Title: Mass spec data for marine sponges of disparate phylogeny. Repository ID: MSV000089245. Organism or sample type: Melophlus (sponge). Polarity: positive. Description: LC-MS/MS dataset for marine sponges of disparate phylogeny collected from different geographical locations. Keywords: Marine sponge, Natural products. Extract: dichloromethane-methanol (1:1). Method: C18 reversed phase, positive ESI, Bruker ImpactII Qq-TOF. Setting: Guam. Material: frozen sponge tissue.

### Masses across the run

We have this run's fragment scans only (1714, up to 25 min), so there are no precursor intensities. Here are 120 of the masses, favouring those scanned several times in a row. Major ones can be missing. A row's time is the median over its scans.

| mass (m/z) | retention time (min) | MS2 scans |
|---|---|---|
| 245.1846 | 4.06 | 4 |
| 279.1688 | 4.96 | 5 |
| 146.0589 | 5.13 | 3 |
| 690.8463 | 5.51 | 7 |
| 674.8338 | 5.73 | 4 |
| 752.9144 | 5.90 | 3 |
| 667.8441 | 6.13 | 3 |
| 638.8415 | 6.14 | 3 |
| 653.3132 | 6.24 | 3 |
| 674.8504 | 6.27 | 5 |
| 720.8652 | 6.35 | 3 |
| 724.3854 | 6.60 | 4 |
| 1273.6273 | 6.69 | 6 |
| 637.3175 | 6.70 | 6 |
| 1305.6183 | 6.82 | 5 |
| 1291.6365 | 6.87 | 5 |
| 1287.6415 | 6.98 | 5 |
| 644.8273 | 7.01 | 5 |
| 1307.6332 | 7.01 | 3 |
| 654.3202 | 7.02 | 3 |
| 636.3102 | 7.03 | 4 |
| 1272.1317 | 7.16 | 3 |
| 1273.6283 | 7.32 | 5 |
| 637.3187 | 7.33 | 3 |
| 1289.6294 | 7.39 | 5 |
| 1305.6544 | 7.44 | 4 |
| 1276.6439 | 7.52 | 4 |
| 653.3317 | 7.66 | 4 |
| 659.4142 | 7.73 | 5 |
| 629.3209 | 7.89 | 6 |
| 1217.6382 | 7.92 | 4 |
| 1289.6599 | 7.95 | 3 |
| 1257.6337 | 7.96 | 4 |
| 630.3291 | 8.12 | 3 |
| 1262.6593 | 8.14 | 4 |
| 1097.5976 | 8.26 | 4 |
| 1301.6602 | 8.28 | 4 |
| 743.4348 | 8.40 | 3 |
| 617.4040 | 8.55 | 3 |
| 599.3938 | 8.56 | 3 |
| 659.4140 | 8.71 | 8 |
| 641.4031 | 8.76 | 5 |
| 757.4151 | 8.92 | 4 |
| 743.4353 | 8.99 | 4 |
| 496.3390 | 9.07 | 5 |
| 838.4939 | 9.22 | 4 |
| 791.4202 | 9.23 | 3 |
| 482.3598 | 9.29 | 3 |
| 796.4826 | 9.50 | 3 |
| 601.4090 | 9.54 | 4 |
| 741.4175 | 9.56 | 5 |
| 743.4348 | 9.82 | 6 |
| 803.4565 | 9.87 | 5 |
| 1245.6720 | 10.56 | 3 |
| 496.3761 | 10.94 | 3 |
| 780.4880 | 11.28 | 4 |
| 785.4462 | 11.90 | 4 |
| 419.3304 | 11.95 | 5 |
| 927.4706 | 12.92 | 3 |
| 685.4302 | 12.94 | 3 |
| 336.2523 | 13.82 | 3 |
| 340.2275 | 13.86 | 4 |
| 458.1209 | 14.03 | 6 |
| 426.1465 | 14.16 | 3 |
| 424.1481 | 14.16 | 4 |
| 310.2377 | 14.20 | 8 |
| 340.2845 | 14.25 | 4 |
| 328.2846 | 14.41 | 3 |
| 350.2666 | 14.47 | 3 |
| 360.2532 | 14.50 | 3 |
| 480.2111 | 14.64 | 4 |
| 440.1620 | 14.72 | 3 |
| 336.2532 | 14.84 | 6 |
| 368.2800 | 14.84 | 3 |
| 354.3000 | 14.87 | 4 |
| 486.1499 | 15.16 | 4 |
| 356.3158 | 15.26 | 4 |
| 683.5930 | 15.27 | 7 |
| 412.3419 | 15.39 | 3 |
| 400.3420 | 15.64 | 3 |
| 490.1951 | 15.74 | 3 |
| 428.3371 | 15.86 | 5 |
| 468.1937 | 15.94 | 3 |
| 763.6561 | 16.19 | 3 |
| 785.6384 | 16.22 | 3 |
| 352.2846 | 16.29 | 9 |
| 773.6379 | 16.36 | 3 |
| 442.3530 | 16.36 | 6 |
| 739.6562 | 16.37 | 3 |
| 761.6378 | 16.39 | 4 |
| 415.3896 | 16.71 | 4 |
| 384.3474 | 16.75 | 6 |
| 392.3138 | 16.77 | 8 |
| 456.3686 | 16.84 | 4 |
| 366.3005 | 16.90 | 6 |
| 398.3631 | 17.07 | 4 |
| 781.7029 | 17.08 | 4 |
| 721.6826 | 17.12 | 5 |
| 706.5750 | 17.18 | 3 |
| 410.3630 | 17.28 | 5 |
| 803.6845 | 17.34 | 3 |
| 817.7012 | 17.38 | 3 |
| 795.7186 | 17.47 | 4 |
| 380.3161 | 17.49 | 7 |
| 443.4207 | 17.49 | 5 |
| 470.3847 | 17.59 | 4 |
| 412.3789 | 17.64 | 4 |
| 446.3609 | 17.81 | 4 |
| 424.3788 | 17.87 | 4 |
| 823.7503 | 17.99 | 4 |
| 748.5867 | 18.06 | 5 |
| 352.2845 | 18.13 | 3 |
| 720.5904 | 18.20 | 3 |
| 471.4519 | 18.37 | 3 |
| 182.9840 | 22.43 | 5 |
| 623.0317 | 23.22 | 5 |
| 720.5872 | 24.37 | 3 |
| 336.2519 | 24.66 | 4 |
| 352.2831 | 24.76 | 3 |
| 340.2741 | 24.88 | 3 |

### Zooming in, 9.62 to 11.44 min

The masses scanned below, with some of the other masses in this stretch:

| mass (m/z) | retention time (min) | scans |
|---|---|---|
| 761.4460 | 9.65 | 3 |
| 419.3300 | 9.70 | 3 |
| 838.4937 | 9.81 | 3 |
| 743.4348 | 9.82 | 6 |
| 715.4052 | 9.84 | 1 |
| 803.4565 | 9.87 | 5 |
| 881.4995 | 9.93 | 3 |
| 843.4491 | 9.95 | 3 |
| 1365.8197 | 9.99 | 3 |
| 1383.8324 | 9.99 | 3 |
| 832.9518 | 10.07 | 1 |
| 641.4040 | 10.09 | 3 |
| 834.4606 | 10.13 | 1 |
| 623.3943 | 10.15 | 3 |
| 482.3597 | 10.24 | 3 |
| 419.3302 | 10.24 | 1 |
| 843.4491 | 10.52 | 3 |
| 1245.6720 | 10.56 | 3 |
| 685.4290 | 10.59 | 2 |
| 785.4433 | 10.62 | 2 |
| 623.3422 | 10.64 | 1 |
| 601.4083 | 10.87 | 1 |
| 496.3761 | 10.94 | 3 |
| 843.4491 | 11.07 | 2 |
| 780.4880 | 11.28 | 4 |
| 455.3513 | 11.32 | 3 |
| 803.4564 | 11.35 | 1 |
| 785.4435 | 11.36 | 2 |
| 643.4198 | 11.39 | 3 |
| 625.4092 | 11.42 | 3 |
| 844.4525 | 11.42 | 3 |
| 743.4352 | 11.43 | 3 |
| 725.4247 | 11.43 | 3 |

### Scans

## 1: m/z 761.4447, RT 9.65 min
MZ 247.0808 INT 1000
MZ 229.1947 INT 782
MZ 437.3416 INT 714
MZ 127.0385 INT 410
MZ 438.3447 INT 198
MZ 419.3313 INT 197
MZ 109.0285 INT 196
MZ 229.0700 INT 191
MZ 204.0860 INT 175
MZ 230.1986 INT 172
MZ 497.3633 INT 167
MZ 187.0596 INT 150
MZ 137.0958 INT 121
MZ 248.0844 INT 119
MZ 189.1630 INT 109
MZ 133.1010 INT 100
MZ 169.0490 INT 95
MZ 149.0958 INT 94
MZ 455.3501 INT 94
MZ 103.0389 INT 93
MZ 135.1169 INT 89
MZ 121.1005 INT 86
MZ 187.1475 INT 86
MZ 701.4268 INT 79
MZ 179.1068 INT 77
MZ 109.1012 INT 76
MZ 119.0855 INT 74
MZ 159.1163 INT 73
Ion C42H65O12+, likely [M+H]+ of C42H64O12; structure open. Class: Prenol lipids.
Peak assignments:
m/z 103.0389 C4H7O3+
m/z 109.0285 C6H5O2+
m/z 109.1012 C8H13+
m/z 119.0855 C9H11+
m/z 121.1005 C9H13+
m/z 127.0385 C6H7O3+
m/z 133.1010 C10H13+
m/z 135.1169 C10H15+
m/z 137.0958 C9H13O+
m/z 149.0958 C10H13O+
m/z 159.1163 C12H15+
m/z 169.0490 C8H9O4+
m/z 179.1068 C11H15O2+
m/z 187.0596 C8H11O5+
m/z 187.1475 C14H19+
m/z 189.1630 C14H21+
m/z 229.0700 C10H13O6+
m/z 229.1947 C17H25+
m/z 247.0808 C10H15O7+
m/z 419.3313 C30H43O+
m/z 437.3416 C30H45O2+
m/z 455.3501 C30H47O3+
m/z 701.4268 C40H61O10+

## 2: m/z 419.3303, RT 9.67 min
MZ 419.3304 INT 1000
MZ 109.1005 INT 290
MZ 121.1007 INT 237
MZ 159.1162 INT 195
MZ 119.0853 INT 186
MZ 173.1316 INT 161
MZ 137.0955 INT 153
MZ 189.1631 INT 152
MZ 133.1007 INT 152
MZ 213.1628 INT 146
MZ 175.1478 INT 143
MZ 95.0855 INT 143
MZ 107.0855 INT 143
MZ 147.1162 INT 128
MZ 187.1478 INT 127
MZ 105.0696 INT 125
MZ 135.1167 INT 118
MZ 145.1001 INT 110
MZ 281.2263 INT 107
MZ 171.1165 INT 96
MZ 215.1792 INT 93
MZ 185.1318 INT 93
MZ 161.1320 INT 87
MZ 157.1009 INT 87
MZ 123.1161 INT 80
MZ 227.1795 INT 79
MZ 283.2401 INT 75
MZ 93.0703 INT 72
Tentative composition C30H43O+.
Peak assignments:
m/z 93.0703 C7H9+
m/z 95.0855 C7H11+
m/z 105.0696 C8H9+
m/z 107.0855 C8H11+
m/z 109.1005 C8H13+
m/z 119.0853 C9H11+
m/z 121.1007 C9H13+
m/z 123.1161 C9H15+
m/z 133.1007 C10H13+
m/z 135.1167 C10H15+
m/z 137.0955 C9H13O+
m/z 145.1001 C11H13+
m/z 147.1162 C11H15+
m/z 157.1009 C12H13+
m/z 159.1162 C12H15+
m/z 161.1320 C12H17+
m/z 171.1165 C13H15+
m/z 173.1316 C13H17+
m/z 175.1478 C13H19+
m/z 185.1318 C14H17+
m/z 187.1478 C14H19+
m/z 189.1631 C14H21+
m/z 213.1628 C16H21+
m/z 215.1792 C16H23+
m/z 227.1795 C17H23+
m/z 281.2263 C21H29+
m/z 283.2401 C21H31+
m/z 419.3304 C30H43O+ precursor

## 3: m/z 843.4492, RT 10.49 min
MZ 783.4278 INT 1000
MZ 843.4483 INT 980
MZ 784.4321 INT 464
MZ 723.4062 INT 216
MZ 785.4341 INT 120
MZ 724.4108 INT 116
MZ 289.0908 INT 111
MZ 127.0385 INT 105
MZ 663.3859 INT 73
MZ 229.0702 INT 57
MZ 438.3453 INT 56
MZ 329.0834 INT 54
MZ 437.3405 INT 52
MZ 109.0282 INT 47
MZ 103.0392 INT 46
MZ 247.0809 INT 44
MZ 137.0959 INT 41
Ion C44H68NaO14+, likely [M+Na]+ of C44H68O14; structure open.
Peak assignments:
m/z 103.0392 C4H7O3+
m/z 109.0282 C6H5O2+
m/z 127.0385 C6H7O3+
m/z 137.0959 C9H13O+
m/z 229.0702 C10H13O6+
m/z 247.0809 C10H15O7+
m/z 289.0908 C12H17O8+
m/z 663.3859 C38H56NaO8+
m/z 783.4278 C42H64NaO12+
m/z 843.4483 C44H68NaO14+ precursor

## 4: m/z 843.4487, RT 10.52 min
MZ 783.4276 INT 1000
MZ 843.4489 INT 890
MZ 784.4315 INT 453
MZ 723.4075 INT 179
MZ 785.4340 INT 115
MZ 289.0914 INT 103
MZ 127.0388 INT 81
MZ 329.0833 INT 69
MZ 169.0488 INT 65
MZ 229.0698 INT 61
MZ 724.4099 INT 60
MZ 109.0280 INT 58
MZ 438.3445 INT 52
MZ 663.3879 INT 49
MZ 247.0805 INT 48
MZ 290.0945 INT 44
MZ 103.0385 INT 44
Ion C44H68NaO14+, likely [M+Na]+ of C44H68O14; structure open.
Peak assignments:
m/z 103.0385 C4H7O3+
m/z 109.0280 C6H5O2+
m/z 127.0388 C6H7O3+
m/z 169.0488 C8H9O4+
m/z 229.0698 C10H13O6+
m/z 247.0805 C10H15O7+
m/z 289.0914 C12H17O8+
m/z 783.4276 C42H64NaO12+
m/z 843.4489 C44H68NaO14+ precursor

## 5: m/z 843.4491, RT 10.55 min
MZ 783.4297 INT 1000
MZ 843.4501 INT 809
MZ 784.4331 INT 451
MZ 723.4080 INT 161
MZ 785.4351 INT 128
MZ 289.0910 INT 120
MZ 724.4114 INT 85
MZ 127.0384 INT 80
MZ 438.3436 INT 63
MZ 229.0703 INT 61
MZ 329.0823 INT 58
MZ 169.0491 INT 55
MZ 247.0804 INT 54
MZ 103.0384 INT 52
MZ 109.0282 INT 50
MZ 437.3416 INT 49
Ion C44H68NaO14+, likely [M+Na]+ of C44H68O14; structure open.
Peak assignments:
m/z 103.0384 C4H7O3+
m/z 109.0282 C6H5O2+
m/z 127.0384 C6H7O3+
m/z 169.0491 C8H9O4+
m/z 229.0703 C10H13O6+
m/z 247.0804 C10H15O7+
m/z 289.0910 C12H17O8+
m/z 437.3416 C30H45O2+
m/z 843.4501 C44H68NaO14+ precursor

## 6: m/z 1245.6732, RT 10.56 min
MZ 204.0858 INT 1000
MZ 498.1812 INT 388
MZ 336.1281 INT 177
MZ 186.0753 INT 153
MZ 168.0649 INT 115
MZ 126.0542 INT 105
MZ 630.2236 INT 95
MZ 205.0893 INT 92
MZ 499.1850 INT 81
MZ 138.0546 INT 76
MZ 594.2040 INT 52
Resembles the [M+H]+ spectrum of Sarasinoside G (CC(=O)NC1C(OC2COC(OC3CCC4(C)C5=CCC6(C)C(C(C)CC(=O)C=C(C)C)CCC6(C)C5CCC4C3(C)C)C(OC3OC(COC4OCC(O)C(O)C4OC4OC(CO)C(O)C(O)C4O)C(O)C(O)C3NC(C)=O)C2O)OC(CO)C(O)C1O, m/z 1273.6688); the precursor differs by -CO. (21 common, 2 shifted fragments) Ion C61H101N2O24+, neutral C61H100N2O24.
Peak assignments:
m/z 126.0542 C6H8NO2+
m/z 138.0546 C7H8NO2+
m/z 168.0649 C8H10NO3+
m/z 186.0753 C8H12NO4+
m/z 204.0858 C8H14NO5+
m/z 336.1281 C13H22NO9+

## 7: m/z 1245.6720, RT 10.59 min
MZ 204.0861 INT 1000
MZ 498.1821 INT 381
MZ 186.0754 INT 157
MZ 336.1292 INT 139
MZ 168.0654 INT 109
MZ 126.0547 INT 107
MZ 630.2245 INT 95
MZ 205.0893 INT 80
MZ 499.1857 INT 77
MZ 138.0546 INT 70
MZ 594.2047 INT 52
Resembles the [M+H]+ spectrum of Sarasinoside G (CC(=O)NC1C(OC2COC(OC3CCC4(C)C5=CCC6(C)C(C(C)CC(=O)C=C(C)C)CCC6(C)C5CCC4C3(C)C)C(OC3OC(COC4OCC(O)C(O)C4OC4OC(CO)C(O)C(O)C4O)C(O)C(O)C3NC(C)=O)C2O)OC(CO)C(O)C1O, m/z 1273.6688); the precursor differs by -CO. (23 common, 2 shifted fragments) Ion C61H101N2O24+, neutral C61H100N2O24.
Peak assignments:
m/z 126.0547 C6H8NO2+
m/z 138.0546 C7H8NO2+
m/z 168.0654 C8H10NO3+
m/z 186.0754 C8H12NO4+
m/z 204.0861 C8H14NO5+
m/z 336.1292 C13H22NO9+

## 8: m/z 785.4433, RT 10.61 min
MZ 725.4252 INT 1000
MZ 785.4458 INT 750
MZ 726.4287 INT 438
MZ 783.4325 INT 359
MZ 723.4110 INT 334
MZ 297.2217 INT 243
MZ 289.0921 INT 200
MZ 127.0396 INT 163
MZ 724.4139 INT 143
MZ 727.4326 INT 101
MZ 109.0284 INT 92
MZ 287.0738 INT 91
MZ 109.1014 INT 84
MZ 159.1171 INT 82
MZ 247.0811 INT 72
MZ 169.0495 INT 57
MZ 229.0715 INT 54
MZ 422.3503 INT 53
Ion C42H66NaO12+, likely [M+Na]+ of C42H66O12; structure open.
Peak assignments:
m/z 109.0284 C6H5O2+
m/z 109.1014 C8H13+
m/z 127.0396 C6H7O3+
m/z 159.1171 C12H15+
m/z 169.0495 C8H9O4+
m/z 229.0715 C10H13O6+
m/z 247.0811 C10H15O7+
m/z 289.0921 C12H17O8+
m/z 297.2217 C21H29O+
m/z 785.4458 C42H66NaO12+ precursor

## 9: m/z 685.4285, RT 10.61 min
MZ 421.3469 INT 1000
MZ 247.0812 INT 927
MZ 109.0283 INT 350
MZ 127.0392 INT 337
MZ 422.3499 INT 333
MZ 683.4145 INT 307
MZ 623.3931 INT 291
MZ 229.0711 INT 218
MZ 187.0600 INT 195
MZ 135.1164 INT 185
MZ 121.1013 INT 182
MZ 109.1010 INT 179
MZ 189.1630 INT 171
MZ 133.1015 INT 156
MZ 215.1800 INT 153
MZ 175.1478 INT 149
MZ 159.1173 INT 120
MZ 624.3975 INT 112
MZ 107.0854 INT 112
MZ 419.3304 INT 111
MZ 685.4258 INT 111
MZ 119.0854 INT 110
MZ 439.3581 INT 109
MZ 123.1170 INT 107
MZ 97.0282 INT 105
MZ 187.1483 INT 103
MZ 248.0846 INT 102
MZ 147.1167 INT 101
Ion formula C40H61O9+; adduct and structure open.
Peak assignments:
m/z 97.0282 C5H5O2+
m/z 107.0854 C8H11+
m/z 109.0283 C6H5O2+
m/z 109.1010 C8H13+
m/z 119.0854 C9H11+
m/z 121.1013 C9H13+
m/z 123.1170 C9H15+
m/z 127.0392 C6H7O3+
m/z 133.1015 C10H13+
m/z 135.1164 C10H15+
m/z 147.1167 C11H15+
m/z 159.1173 C12H15+
m/z 175.1478 C13H19+
m/z 187.0600 C8H11O5+
m/z 187.1483 C14H19+
m/z 189.1630 C14H21+
m/z 215.1800 C16H23+
m/z 229.0711 C10H13O6+
m/z 247.0812 C10H15O7+
m/z 419.3304 C30H43O+
m/z 421.3469 C30H45O+
m/z 439.3581 C30H47O2+
m/z 623.3931 C38H55O7+
m/z 685.4258 C40H61O9+ precursor

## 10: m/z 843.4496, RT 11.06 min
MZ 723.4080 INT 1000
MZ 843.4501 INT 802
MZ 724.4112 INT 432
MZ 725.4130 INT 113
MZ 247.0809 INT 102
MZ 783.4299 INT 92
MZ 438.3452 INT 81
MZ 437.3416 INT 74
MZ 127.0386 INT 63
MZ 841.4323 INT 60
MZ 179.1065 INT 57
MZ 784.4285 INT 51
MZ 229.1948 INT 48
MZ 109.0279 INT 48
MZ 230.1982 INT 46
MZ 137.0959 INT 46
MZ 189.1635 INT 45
Ion C44H68NaO14+, likely [M+Na]+ of C44H68O14; structure open. Class: Prenol lipids.
Peak assignments:
m/z 109.0279 C6H5O2+
m/z 127.0386 C6H7O3+
m/z 137.0959 C9H13O+
m/z 179.1065 C11H15O2+
m/z 189.1635 C14H21+
m/z 229.1948 C17H25+
m/z 247.0809 C10H15O7+
m/z 437.3416 C30H45O2+
m/z 843.4501 C44H68NaO14+ precursor

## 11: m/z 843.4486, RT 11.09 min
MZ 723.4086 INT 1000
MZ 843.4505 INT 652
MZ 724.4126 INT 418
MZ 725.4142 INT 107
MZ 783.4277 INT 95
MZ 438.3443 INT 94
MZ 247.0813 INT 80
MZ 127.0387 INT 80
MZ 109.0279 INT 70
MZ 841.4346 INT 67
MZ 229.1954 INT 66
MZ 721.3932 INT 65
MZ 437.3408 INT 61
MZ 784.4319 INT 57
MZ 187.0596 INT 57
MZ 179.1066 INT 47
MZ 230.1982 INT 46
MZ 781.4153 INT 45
Ion C44H68NaO14+, likely [M+Na]+ of C44H68O14; structure open. Class: Prenol lipids.
Peak assignments:
m/z 109.0279 C6H5O2+
m/z 127.0387 C6H7O3+
m/z 179.1066 C11H15O2+
m/z 187.0596 C8H11O5+
m/z 229.1954 C17H25+
m/z 247.0813 C10H15O7+
m/z 783.4277 C42H64NaO12+
m/z 843.4505 C44H68NaO14+ precursor

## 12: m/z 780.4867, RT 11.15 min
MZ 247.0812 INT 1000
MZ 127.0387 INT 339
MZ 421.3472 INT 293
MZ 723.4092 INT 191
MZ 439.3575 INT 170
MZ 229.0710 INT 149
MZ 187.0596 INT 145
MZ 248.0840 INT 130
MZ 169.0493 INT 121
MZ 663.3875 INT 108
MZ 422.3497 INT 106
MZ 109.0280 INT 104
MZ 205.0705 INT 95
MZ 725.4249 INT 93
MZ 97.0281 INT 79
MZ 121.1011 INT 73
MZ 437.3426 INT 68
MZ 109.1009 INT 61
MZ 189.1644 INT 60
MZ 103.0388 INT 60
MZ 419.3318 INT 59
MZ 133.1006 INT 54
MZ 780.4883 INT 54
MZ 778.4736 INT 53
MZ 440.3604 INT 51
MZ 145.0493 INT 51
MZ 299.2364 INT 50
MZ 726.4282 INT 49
Ion C42H70NO12+, likely [M+NH4]+ of C42H66O12; structure open. Class: Prenol lipids.
Peak assignments:
m/z 97.0281 C5H5O2+
m/z 103.0388 C4H7O3+
m/z 109.0280 C6H5O2+
m/z 109.1009 C8H13+
m/z 121.1011 C9H13+
m/z 127.0387 C6H7O3+
m/z 133.1006 C10H13+
m/z 145.0493 C6H9O4+
m/z 169.0493 C8H9O4+
m/z 187.0596 C8H11O5+
m/z 189.1644 C14H21+
m/z 205.0705 C8H13O6+
m/z 229.0710 C10H13O6+
m/z 247.0812 C10H15O7+
m/z 299.2364 C21H31O+
m/z 419.3318 C30H43O+
m/z 421.3472 C30H45O+
m/z 439.3575 C30H47O2+
m/z 663.3875 C40H55O8+
m/z 780.4883 C42H70NO12+ precursor

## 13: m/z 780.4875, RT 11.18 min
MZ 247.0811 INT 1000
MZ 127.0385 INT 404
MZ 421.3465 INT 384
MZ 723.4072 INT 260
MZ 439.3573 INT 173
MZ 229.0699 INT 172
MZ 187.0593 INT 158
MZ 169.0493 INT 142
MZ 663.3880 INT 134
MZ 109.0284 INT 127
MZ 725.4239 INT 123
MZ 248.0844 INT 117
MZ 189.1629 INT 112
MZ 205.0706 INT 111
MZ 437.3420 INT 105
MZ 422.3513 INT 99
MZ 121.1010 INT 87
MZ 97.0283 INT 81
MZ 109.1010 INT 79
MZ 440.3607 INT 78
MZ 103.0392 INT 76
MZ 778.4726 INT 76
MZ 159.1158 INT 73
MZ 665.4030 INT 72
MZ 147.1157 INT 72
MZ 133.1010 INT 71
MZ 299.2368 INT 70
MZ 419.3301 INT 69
Ion C42H70NO12+, likely [M+NH4]+ of C42H66O12; structure open. Class: Prenol lipids.
Peak assignments:
m/z 97.0283 C5H5O2+
m/z 103.0392 C4H7O3+
m/z 109.0284 C6H5O2+
m/z 109.1010 C8H13+
m/z 121.1010 C9H13+
m/z 127.0385 C6H7O3+
m/z 133.1010 C10H13+
m/z 147.1157 C11H15+
m/z 159.1158 C12H15+
m/z 169.0493 C8H9O4+
m/z 187.0593 C8H11O5+
m/z 189.1629 C14H21+
m/z 205.0706 C8H13O6+
m/z 229.0699 C10H13O6+
m/z 247.0811 C10H15O7+
m/z 299.2368 C21H31O+
m/z 419.3301 C30H43O+
m/z 421.3465 C30H45O+
m/z 437.3420 C30H45O2+
m/z 439.3573 C30H47O2+
m/z 663.3880 C40H55O8+
m/z 665.4030 C40H57O8+

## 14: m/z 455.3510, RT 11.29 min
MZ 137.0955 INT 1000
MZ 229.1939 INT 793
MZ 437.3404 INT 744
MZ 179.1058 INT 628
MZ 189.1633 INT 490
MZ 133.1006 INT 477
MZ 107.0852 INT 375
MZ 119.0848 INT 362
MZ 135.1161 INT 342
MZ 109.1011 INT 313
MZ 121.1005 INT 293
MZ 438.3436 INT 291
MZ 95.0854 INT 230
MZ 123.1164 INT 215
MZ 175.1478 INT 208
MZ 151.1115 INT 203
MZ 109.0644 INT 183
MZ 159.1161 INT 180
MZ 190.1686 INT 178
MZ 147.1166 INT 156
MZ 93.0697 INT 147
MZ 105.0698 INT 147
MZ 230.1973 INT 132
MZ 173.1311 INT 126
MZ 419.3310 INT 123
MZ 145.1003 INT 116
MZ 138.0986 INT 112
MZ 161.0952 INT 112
Ion formula C30H47O3+; adduct and structure open. Class: Prenol lipids.
Peak assignments:
m/z 93.0697 C7H9+
m/z 95.0854 C7H11+
m/z 105.0698 C8H9+
m/z 107.0852 C8H11+
m/z 109.0644 C7H9O+
m/z 109.1011 C8H13+
m/z 119.0848 C9H11+
m/z 121.1005 C9H13+
m/z 123.1164 C9H15+
m/z 133.1006 C10H13+
m/z 135.1161 C10H15+
m/z 137.0955 C9H13O+
m/z 145.1003 C11H13+
m/z 147.1166 C11H15+
m/z 151.1115 C10H15O+
m/z 159.1161 C12H15+
m/z 161.0952 C11H13O+
m/z 173.1311 C13H17+
m/z 175.1478 C13H19+
m/z 179.1058 C11H15O2+
m/z 189.1633 C14H21+
m/z 229.1939 C17H25+
m/z 419.3310 C30H43O+
m/z 437.3404 C30H45O2+

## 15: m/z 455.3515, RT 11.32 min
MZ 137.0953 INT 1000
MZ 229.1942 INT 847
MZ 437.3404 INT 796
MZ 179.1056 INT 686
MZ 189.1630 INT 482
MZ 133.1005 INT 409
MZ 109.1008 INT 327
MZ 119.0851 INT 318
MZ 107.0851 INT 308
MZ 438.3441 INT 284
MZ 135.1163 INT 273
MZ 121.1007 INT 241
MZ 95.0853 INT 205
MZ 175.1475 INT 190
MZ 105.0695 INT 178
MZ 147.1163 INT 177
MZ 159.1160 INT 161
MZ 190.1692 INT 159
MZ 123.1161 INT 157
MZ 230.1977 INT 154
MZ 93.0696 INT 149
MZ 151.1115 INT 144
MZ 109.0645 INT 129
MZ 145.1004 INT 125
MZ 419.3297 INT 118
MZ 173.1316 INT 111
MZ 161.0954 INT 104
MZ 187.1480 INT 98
Ion formula C30H47O3+; adduct and structure open. Class: Prenol lipids.
Peak assignments:
m/z 93.0696 C7H9+
m/z 95.0853 C7H11+
m/z 105.0695 C8H9+
m/z 107.0851 C8H11+
m/z 109.0645 C7H9O+
m/z 109.1008 C8H13+
m/z 119.0851 C9H11+
m/z 121.1007 C9H13+
m/z 123.1161 C9H15+
m/z 133.1005 C10H13+
m/z 135.1163 C10H15+
m/z 137.0953 C9H13O+
m/z 145.1004 C11H13+
m/z 147.1163 C11H15+
m/z 151.1115 C10H15O+
m/z 159.1160 C12H15+
m/z 161.0954 C11H13O+
m/z 173.1316 C13H17+
m/z 175.1475 C13H19+
m/z 179.1056 C11H15O2+
m/z 187.1480 C14H19+
m/z 189.1630 C14H21+
m/z 229.1942 C17H25+
m/z 419.3297 C30H43O+
m/z 437.3404 C30H45O2+

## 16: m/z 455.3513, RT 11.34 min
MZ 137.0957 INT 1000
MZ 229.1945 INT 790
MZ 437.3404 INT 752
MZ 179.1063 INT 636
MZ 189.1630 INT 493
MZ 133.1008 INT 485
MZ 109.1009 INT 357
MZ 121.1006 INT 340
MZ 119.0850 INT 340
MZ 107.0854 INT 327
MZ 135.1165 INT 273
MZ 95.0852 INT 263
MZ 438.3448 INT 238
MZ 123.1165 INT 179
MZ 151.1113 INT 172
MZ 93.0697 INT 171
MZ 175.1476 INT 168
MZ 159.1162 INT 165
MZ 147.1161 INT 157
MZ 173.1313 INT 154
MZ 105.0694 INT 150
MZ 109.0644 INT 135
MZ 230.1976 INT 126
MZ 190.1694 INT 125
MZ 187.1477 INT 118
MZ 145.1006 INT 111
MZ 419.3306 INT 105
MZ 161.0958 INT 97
Ion formula C30H47O3+; adduct and structure open. Class: Prenol lipids.
Peak assignments:
m/z 93.0697 C7H9+
m/z 95.0852 C7H11+
m/z 105.0694 C8H9+
m/z 107.0854 C8H11+
m/z 109.0644 C7H9O+
m/z 109.1009 C8H13+
m/z 119.0850 C9H11+
m/z 121.1006 C9H13+
m/z 123.1165 C9H15+
m/z 133.1008 C10H13+
m/z 135.1165 C10H15+
m/z 137.0957 C9H13O+
m/z 145.1006 C11H13+
m/z 147.1161 C11H15+
m/z 151.1113 C10H15O+
m/z 159.1162 C12H15+
m/z 161.0958 C11H13O+
m/z 173.1313 C13H17+
m/z 175.1476 C13H19+
m/z 179.1063 C11H15O2+
m/z 187.1477 C14H19+
m/z 189.1630 C14H21+
m/z 229.1945 C17H25+
m/z 419.3306 C30H43O+
m/z 437.3404 C30H45O2+

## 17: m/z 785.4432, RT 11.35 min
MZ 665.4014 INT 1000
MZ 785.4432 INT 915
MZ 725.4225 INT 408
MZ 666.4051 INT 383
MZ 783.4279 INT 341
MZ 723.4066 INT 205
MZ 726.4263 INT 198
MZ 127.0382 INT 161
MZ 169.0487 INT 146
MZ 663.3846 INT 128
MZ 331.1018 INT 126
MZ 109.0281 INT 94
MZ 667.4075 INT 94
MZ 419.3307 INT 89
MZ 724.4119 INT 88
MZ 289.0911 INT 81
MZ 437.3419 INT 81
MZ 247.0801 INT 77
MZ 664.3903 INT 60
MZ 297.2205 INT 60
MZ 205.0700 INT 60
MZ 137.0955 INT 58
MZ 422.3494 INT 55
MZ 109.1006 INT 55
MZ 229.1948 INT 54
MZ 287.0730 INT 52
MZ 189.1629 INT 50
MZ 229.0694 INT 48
This mass peaks at the same time as that of scan 12, and the two masses fit one molecule, C42H66O12, as [M+NH4]+ there and [M+Na]+ here. The ion is then C42H66NaO12+.
Peak assignments:
m/z 109.0281 C6H5O2+
m/z 109.1006 C8H13+
m/z 127.0382 C6H7O3+
m/z 137.0955 C9H13O+
m/z 169.0487 C8H9O4+
m/z 189.1629 C14H21+
m/z 205.0700 C8H13O6+
m/z 229.0694 C10H13O6+
m/z 229.1948 C17H25+
m/z 247.0801 C10H15O7+
m/z 287.0730 C10H16NaO8+
m/z 289.0911 C12H17O8+
m/z 297.2205 C21H29O+
m/z 331.1018 C14H19O9+
m/z 419.3307 C30H43O+
m/z 437.3419 C30H45O2+
m/z 785.4432 C42H66NaO12+ precursor

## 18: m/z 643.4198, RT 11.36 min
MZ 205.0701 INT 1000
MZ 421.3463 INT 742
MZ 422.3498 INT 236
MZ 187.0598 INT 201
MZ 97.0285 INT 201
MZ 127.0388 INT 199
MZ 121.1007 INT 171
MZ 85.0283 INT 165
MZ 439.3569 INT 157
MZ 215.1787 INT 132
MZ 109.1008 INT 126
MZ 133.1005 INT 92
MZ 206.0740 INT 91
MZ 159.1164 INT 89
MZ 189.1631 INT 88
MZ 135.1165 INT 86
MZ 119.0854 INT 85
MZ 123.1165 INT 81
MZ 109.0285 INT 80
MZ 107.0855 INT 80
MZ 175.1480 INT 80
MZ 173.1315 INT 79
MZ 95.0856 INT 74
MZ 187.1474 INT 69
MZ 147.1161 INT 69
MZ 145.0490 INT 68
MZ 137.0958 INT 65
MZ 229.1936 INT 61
Ion formula C38H59O8+; adduct and structure open.
Peak assignments:
m/z 85.0283 C4H5O2+
m/z 95.0856 C7H11+
m/z 97.0285 C5H5O2+
m/z 107.0855 C8H11+
m/z 109.0285 C6H5O2+
m/z 109.1008 C8H13+
m/z 119.0854 C9H11+
m/z 121.1007 C9H13+
m/z 123.1165 C9H15+
m/z 127.0388 C6H7O3+
m/z 133.1005 C10H13+
m/z 135.1165 C10H15+
m/z 137.0958 C9H13O+
m/z 145.0490 C6H9O4+
m/z 147.1161 C11H15+
m/z 159.1164 C12H15+
m/z 173.1315 C13H17+
m/z 175.1480 C13H19+
m/z 187.0598 C8H11O5+
m/z 187.1474 C14H19+
m/z 189.1631 C14H21+
m/z 205.0701 C8H13O6+
m/z 215.1787 C16H23+
m/z 229.1936 C17H25+
m/z 421.3463 C30H45O+
m/z 439.3569 C30H47O2+

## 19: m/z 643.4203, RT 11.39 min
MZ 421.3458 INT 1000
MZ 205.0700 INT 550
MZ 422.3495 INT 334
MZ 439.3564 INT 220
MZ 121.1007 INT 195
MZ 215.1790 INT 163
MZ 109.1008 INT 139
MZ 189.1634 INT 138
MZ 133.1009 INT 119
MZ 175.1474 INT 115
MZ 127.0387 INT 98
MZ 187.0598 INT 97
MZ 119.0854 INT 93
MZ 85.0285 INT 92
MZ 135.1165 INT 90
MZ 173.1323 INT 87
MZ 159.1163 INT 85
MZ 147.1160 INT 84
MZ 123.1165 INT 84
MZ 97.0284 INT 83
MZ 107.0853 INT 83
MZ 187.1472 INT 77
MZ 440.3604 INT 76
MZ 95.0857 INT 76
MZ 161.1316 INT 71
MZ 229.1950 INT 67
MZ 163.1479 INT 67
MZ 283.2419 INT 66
Ion formula C38H59O8+; adduct and structure open.
Peak assignments:
m/z 85.0285 C4H5O2+
m/z 95.0857 C7H11+
m/z 97.0284 C5H5O2+
m/z 107.0853 C8H11+
m/z 109.1008 C8H13+
m/z 119.0854 C9H11+
m/z 121.1007 C9H13+
m/z 123.1165 C9H15+
m/z 127.0387 C6H7O3+
m/z 133.1009 C10H13+
m/z 135.1165 C10H15+
m/z 147.1160 C11H15+
m/z 159.1163 C12H15+
m/z 161.1316 C12H17+
m/z 163.1479 C12H19+
m/z 173.1323 C13H17+
m/z 175.1474 C13H19+
m/z 187.0598 C8H11O5+
m/z 187.1472 C14H19+
m/z 189.1634 C14H21+
m/z 205.0700 C8H13O6+
m/z 215.1790 C16H23+
m/z 229.1950 C17H25+
m/z 283.2419 C21H31+
m/z 421.3458 C30H45O+
m/z 439.3564 C30H47O2+

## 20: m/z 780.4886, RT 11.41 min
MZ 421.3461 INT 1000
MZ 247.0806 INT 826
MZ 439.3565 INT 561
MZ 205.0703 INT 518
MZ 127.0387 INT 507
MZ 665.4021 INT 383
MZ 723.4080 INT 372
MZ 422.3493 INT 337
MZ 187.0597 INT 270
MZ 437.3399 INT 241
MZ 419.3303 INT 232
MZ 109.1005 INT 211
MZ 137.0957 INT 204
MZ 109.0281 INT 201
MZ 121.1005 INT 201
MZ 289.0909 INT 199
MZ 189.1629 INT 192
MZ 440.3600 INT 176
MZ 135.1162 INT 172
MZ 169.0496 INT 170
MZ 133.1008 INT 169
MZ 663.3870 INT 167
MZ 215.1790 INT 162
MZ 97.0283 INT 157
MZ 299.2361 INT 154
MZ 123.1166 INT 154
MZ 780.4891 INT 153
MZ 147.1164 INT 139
Ion formula C42H70NO12+; adduct and structure open. Class: Prenol lipids.
Peak assignments:
m/z 97.0283 C5H5O2+
m/z 109.0281 C6H5O2+
m/z 109.1005 C8H13+
m/z 121.1005 C9H13+
m/z 123.1166 C9H15+
m/z 127.0387 C6H7O3+
m/z 133.1008 C10H13+
m/z 135.1162 C10H15+
m/z 137.0957 C9H13O+
m/z 147.1164 C11H15+
m/z 169.0496 C8H9O4+
m/z 187.0597 C8H11O5+
m/z 189.1629 C14H21+
m/z 205.0703 C8H13O6+
m/z 215.1790 C16H23+
m/z 247.0806 C10H15O7+
m/z 289.0909 C12H17O8+
m/z 299.2361 C21H31O+
m/z 419.3303 C30H43O+
m/z 421.3461 C30H45O+
m/z 437.3399 C30H45O2+
m/z 439.3565 C30H47O2+
m/z 663.3870 C40H55O8+
m/z 665.4021 C40H57O8+
m/z 780.4891 C42H70NO12+ precursor

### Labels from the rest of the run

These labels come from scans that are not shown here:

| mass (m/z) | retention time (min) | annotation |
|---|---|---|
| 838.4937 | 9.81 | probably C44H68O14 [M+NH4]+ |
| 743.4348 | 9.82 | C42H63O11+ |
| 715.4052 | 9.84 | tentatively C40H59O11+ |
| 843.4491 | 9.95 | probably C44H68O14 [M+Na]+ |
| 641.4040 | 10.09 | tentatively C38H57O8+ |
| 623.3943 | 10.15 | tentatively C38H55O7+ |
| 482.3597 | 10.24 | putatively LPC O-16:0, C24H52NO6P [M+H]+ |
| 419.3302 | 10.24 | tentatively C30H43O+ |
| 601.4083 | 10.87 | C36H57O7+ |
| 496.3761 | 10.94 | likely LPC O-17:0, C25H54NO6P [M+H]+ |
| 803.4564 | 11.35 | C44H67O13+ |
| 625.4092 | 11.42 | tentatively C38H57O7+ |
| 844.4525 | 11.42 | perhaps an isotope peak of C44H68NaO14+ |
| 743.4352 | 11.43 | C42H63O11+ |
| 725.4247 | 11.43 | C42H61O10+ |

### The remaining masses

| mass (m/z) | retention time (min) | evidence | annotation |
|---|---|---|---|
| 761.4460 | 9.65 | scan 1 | probably C42H64O12 [M+H]+ |
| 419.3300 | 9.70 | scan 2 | tentatively C30H43O+ |
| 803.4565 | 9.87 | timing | probably [M+H-H2O]+ of the molecule that gives 838.4937 (C44H68O14) |
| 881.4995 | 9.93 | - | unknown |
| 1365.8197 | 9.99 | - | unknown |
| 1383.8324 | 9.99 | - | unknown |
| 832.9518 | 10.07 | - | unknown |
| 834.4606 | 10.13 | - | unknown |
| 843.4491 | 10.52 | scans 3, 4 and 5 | probably C44H68O14 [M+Na]+ |
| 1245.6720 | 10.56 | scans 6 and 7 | probably C61H100N2O24 [M+H]+ |
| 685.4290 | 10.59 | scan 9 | C40H61O9+ |
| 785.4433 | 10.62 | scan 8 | probably C42H66O12 [M+Na]+ |
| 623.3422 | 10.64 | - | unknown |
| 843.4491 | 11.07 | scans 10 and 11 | probably C44H68O14 [M+Na]+ |
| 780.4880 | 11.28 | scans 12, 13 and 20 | probably C42H66O12 [M+NH4]+ |
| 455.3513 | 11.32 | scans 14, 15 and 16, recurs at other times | C30H47O3+ (perhaps background, or a peak's tail) |
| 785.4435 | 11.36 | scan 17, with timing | probably [M+Na]+ of the molecule that gives 780.4880 (C42H66O12) |
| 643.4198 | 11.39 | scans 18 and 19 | C38H59O8+ |

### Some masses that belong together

- At 9.81 min, 2 masses probably come from one molecule, C44H68O14: 838.4937 [M+NH4]+ and 803.4565 [M+H-H2O]+.
- At 11.28 min, 2 masses probably come from one molecule, C42H66O12: 780.4880 [M+NH4]+ and 785.4435 [M+Na]+.